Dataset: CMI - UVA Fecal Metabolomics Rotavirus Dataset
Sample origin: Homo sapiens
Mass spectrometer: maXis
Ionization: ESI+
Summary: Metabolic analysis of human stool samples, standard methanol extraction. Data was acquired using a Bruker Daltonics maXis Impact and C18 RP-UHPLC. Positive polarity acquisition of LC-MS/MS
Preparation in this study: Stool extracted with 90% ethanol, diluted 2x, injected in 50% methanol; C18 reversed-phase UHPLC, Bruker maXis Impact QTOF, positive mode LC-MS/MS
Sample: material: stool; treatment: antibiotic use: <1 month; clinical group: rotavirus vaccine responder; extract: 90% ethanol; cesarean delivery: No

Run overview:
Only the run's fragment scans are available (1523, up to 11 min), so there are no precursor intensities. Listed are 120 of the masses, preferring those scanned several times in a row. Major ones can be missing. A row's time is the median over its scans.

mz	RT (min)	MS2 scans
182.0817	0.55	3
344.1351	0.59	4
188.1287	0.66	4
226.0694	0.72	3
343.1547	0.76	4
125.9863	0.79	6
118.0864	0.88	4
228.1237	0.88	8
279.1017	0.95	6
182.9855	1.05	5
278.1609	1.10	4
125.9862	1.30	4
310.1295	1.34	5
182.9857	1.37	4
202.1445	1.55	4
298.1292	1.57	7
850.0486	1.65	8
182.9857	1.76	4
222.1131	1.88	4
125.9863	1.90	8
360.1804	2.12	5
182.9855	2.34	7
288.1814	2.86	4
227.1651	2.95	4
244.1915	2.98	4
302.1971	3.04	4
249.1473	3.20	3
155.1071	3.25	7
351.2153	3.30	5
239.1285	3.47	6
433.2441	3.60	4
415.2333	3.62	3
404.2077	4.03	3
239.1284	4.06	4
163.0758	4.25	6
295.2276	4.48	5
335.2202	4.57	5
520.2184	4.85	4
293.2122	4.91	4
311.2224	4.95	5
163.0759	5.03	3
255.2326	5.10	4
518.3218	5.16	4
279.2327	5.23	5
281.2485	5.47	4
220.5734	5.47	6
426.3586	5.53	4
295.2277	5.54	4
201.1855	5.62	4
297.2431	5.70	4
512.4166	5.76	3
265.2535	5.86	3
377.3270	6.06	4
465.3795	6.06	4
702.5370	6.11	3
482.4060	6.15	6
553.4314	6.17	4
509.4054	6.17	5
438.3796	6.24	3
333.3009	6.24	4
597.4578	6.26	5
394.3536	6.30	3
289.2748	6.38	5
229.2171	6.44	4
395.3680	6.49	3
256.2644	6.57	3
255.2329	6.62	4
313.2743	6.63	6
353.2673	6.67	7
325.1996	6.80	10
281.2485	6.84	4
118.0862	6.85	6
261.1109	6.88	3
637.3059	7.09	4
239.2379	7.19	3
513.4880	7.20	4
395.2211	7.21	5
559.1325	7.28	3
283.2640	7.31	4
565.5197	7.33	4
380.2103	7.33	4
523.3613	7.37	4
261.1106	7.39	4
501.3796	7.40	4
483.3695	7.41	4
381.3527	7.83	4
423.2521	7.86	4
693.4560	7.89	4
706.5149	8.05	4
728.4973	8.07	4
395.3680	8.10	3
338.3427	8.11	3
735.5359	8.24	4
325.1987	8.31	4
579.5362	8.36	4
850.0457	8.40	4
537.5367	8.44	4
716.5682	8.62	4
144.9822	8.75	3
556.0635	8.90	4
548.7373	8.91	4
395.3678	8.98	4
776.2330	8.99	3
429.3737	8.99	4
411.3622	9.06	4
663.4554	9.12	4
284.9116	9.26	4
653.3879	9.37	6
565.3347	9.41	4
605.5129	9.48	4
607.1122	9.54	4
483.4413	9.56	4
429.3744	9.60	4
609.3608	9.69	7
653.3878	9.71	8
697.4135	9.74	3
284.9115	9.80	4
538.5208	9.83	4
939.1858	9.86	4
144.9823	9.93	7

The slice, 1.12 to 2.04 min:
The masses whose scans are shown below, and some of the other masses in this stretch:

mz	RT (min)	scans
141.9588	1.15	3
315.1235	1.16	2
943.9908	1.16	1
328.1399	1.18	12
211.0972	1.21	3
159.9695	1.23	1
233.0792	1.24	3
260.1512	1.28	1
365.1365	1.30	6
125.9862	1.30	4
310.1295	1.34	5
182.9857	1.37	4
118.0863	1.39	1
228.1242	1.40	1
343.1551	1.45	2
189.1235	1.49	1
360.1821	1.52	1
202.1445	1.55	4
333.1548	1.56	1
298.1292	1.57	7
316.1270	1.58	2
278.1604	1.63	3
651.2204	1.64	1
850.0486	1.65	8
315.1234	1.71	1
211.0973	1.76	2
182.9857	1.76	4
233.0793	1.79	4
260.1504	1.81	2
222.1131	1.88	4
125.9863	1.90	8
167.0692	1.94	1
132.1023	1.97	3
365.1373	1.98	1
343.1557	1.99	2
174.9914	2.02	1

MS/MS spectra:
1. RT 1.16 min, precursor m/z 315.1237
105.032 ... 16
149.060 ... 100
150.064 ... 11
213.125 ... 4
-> Likely Diethylene glycol dibenzoate, O=C(OCCOCCOC(=O)c1ccccc1)c1ccccc1 (C18H18O5, [M+H]+). A better scan would help confirm this.
Annotated peaks: 149.060 C9H9O2+ (*CCOC(=O)c1ccccc1)
Possible structures for C18H18O5 [M+H]+ (probability): Diethylene glycol dibenzoate, O=C(OCCOCCOC(=O)c1ccccc1)c1ccccc1 0.87; not listed 0.13

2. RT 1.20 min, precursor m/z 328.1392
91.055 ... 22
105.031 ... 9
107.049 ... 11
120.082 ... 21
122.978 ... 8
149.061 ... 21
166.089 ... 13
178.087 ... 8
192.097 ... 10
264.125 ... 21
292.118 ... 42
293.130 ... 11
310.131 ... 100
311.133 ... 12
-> C15H22NO7+; most likely C15H21NO7 as [M+H]+. No structure assigned.

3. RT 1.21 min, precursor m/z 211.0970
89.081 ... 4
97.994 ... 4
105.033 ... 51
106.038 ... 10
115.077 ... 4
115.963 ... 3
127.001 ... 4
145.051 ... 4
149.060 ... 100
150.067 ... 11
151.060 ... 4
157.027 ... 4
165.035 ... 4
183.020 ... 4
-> Likely 2-(2-Hydroxyethoxy)ethyl benzoate, O=C(OCCOCCO)c1ccccc1 (C11H14O4, [M+H]+). Class: Benzene and substituted derivatives. A better scan would help confirm this.
Annotated peaks: 150.067 C9H10O2+•; 149.060 C9H9O2+ (*CCOC(=O)c1ccccc1); 105.033 C7H5O+ benzoyl
Possible structures for C11H14O4 [M+H]+ (probability): 2-(2-Hydroxyethoxy)ethyl benzoate, O=C(OCCOCCO)c1ccccc1 0.77; not listed 0.23

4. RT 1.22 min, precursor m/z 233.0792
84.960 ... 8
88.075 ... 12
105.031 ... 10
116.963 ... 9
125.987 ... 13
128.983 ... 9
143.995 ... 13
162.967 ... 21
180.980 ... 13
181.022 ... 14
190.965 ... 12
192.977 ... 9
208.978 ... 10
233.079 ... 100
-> Ion formula probably C11H14NaO4+. Another ion of the same compound would help confirm this.

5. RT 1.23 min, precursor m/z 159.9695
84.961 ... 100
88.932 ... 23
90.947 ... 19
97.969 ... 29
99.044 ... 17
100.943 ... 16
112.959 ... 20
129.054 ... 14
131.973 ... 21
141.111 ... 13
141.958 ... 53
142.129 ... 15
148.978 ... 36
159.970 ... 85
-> Likely inorganic or metal-containing ion.

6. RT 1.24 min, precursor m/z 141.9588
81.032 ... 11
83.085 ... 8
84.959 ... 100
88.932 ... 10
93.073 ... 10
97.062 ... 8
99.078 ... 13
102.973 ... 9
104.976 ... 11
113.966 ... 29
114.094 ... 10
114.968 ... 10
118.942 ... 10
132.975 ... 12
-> Likely inorganic or metal-containing ion.

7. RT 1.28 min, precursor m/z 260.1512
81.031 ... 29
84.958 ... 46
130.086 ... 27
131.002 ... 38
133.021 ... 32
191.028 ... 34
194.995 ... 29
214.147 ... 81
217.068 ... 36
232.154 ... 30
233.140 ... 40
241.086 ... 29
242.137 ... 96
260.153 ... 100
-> Mass differences fit HCN to 233.140. Formula: undetermined. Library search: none.

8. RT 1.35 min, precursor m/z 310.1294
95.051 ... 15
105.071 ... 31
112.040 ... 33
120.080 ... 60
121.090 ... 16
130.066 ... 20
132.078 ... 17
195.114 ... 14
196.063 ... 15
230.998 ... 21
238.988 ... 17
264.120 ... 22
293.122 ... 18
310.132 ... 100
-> Mass differences fit C6H12O6 to 130.066. Small ions: 130.066 C9H8N+, 120.080 C8H10N+, 112.040 C5H6NO2+, 105.071 C8H9+. Possible markers: 130.066 (indole methylene), 120.080 (phenylalanine immonium). Formula: undetermined. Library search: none.

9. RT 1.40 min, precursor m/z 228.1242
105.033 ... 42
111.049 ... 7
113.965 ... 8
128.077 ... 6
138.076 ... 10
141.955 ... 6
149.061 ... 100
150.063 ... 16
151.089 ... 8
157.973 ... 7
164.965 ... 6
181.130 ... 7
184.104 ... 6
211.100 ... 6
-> Composition C11H18NO4+; not identified further. A better scan would help confirm this.
Annotated peaks: 149.061 C9H9O2+; 105.033 C7H5O+

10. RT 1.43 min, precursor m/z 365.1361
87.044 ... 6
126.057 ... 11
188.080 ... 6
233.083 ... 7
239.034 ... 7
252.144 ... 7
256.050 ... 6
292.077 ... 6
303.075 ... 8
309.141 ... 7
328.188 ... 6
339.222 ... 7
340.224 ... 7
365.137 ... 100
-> Composition C20H22NaO5+; not identified further. Another ion of the same compound would help confirm this.

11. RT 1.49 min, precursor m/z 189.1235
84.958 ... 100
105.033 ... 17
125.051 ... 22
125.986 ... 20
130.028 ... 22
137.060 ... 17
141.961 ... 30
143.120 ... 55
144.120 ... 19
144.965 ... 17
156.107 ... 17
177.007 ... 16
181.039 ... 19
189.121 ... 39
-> Ion formula probably C8H17N2O3+. Much of the strong signal is not assigned to this ion.

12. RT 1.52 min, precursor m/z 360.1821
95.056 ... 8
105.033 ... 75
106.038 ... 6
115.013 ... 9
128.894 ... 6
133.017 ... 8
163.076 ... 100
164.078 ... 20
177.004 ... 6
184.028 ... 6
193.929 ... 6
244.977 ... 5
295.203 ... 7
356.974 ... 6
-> Composition C20H26NO5+; not identified further. A better scan would help confirm this.
Annotated peaks: 163.076 C10H11O2+; 105.033 C7H5O+

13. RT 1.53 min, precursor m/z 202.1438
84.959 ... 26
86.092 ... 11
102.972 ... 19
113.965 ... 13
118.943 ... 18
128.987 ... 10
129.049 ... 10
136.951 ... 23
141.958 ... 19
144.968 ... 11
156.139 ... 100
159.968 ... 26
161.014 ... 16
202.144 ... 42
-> Ion formula probably C10H20NO3+. Much of the strong signal is not assigned to this ion.

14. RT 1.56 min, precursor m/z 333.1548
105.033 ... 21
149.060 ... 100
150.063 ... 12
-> Ion formula probably C18H22NO5+. What was isolated is the M+1 isotope of that ion.

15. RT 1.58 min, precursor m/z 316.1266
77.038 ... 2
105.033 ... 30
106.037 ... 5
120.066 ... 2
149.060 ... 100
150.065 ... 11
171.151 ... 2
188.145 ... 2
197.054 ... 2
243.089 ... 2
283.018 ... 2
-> Ion formula probably C18H19O5+. What was isolated is the M+1 isotope of that ion.

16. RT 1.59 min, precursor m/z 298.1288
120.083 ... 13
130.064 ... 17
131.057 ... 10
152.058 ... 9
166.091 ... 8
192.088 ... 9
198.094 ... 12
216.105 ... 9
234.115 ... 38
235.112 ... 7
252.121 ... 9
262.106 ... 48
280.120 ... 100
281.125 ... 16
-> Composition C14H20NO6+; not identified further. A better scan would help confirm this.

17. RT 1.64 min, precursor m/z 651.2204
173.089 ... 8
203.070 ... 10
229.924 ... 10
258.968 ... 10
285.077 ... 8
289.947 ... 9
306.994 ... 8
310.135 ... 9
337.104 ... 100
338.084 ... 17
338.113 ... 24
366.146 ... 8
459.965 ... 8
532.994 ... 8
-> Likely Diethylene glycol dibenzoate, O=C(OCCOCCOC(=O)c1ccccc1)c1ccccc1 (C18H18O5, [2M+Na]+). Another ion of the same compound would help confirm this.
Annotated peaks: 338.113 C18H19NaO5+•; 337.104 C18H18NaO5+; 285.077 C16H13O5+; 203.070 C12H11O3+

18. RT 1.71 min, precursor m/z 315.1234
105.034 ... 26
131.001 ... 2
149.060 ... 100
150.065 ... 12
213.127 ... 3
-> Likely Diethylene glycol dibenzoate, O=C(OCCOCCOC(=O)c1ccccc1)c1ccccc1 (C18H18O5, [M+H]+).
Annotated peaks: 149.060 C9H9O2+ (*CCOC(=O)c1ccccc1); 105.034 C7H5O+ benzoyl
Possible structures for C18H18O5 [M+H]+ (probability): Diethylene glycol dibenzoate, O=C(OCCOCCOC(=O)c1ccccc1)c1ccccc1 0.84; not listed 0.16

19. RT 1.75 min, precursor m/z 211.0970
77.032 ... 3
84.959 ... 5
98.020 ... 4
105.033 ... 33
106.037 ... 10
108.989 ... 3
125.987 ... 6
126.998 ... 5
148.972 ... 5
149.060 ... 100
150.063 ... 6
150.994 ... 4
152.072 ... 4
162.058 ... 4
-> C11H15O4+; most likely C11H14O4 as [M+H]+. No structure assigned. A better scan would help confirm this.
Annotated peaks: 149.060 C9H9O2+; 105.033 C7H5O+
Possible structures for C11H14O4 [M+H]+ (probability): 2-(2-Hydroxyethoxy)ethyl benzoate, O=C(OCCOCCO)c1ccccc1 0.34; 2-(methoxymethoxy)ethyl benzoate, COCOCCOC(=O)c1ccccc1 0.13; not listed 0.53

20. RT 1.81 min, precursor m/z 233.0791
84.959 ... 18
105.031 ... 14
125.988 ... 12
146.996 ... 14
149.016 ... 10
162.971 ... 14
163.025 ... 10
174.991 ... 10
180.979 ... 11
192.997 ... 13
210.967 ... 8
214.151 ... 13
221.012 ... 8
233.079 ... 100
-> Ion formula probably C11H14NaO4+. A better scan would help confirm this.

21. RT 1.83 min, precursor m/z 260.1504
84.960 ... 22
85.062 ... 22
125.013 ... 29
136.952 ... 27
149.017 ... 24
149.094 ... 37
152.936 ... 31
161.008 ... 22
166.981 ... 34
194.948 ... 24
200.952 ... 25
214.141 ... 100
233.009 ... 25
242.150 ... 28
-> Formula: undetermined. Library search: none.

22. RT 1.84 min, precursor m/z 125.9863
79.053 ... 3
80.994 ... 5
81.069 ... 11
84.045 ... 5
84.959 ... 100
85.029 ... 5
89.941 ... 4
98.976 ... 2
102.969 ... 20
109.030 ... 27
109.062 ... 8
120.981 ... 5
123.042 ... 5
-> Probably not a sample metabolite as such: calcium adduct ion, CaC3H4NO2+.

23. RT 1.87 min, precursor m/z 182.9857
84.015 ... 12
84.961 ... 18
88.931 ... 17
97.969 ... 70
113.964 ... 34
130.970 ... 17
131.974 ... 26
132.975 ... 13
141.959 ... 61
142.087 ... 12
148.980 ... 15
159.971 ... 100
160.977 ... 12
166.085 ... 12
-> Likely inorganic or metal-containing ion.

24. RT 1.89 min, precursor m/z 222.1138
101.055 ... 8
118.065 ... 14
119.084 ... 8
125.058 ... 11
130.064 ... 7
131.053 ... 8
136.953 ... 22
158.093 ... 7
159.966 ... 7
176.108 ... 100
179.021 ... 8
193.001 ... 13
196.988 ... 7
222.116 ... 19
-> Ion formula probably C12H16NO3+.
Annotated peaks: 176.108 C11H14NO+; 118.065 C8H8N+

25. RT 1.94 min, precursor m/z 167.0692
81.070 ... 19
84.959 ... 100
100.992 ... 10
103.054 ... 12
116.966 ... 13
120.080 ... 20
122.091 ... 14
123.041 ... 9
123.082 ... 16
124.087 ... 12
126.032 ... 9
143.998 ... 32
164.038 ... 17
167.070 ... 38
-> Mass differences fit CH2O2 + H2O to 103.054. Small ions: 103.054 C8H7+, 81.070 C6H9+. Formula: undetermined. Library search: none.

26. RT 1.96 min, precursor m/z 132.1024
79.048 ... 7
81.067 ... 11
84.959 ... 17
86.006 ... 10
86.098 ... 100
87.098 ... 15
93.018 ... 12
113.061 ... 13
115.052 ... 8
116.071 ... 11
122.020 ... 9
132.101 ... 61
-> Composition C6H14NO2+; not identified further. A better scan would help confirm this.

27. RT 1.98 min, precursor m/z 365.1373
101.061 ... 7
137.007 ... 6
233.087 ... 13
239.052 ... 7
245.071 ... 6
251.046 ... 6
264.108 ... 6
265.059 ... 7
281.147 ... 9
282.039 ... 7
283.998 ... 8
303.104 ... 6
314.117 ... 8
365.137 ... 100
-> Ion formula probably C20H22NaO5+. A better scan would help confirm this.

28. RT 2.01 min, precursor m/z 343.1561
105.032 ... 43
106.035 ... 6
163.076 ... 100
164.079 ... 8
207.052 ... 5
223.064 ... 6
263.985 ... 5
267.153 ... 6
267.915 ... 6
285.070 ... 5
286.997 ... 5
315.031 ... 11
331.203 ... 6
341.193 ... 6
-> Tentatively Di(propylene glycol) dibenzoate, CC(COCC(C)OC(=O)c1ccccc1)OC(=O)c1ccccc1 (C20H22O5, [M+H]+). Class: Benzene and substituted derivatives.
Annotated peaks: 163.076 C10H11O2+
Possible structures for C20H22O5 [M+H]+ (probability): Di(propylene glycol) dibenzoate, CC(COCC(C)OC(=O)c1ccccc1)OC(=O)c1ccccc1 0.51; 2-(2-benzoyloxypropoxy)propyl benzoate, CC(COC(=O)c1ccccc1)OCC(C)OC(=O)c1ccccc1 0.07; 3-(3-benzoyloxypropoxy)propyl benzoate, O=C(OCCCOCCCOC(=O)c1ccccc1)c1ccccc1 0.05; not listed 0.37

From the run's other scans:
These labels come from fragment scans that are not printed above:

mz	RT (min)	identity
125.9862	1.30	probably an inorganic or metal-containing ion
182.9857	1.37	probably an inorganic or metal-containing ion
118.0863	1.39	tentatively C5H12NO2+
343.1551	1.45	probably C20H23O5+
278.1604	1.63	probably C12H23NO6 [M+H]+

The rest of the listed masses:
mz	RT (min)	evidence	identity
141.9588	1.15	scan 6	probably an inorganic or metal-containing ion
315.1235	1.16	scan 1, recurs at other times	likely Diethylene glycol dibenzoate, C18H18O5 [M+H]+, usually a lab contaminant (perhaps background, or a peak's tail)
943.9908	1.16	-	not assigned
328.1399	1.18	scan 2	probably C15H21NO7 [M+H]+
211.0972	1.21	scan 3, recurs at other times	likely 2-(2-Hydroxyethoxy)ethyl benzoate, C11H14O4 [M+H]+, usually a lab contaminant (perhaps background, or a peak's tail)
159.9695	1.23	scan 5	probably an inorganic or metal-containing ion
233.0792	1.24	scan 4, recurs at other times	tentatively C11H14NaO4+ (perhaps background, or a peak's tail)
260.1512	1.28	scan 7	not assigned
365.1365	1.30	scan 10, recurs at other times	probably C20H22NaO5+ (perhaps background, or a peak's tail)
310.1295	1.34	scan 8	not assigned
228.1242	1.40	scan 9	probably C11H18NO4+
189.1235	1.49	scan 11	tentatively C8H17N2O3+ (the spectrum may be mixed)
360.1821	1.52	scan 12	probably C20H26NO5+
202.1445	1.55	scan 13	tentatively C10H20NO3+ (the spectrum may be mixed)
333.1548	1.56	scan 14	perhaps an isotope peak of C18H22NO5+
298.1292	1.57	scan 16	probably C14H20NO6+
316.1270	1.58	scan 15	perhaps an isotope peak of C18H19O5+
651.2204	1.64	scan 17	likely Diethylene glycol dibenzoate, C18H18O5 [2M+Na]+, usually a lab contaminant
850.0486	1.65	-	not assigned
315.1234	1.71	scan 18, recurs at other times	likely Diethylene glycol dibenzoate, C18H18O5 [M+H]+, usually a lab contaminant (perhaps background, or a peak's tail)
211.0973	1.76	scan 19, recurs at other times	probably C11H14O4 [M+H]+ (perhaps background, or a peak's tail)
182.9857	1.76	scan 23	probably an inorganic or metal-containing ion
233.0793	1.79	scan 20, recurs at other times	tentatively C11H14NaO4+ (perhaps background, or a peak's tail)
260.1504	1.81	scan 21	not assigned
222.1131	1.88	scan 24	tentatively C12H16NO3+
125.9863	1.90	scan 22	probably a calcium adduct ion
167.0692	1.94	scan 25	not assigned
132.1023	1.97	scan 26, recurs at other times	probably C6H14NO2+ (perhaps background, or a peak's tail)
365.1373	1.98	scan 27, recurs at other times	tentatively C20H22NaO5+ (perhaps background, or a peak's tail)
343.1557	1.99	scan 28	tentatively Di(propylene glycol) dibenzoate, C20H22O5 [M+H]+, usually a lab contaminant
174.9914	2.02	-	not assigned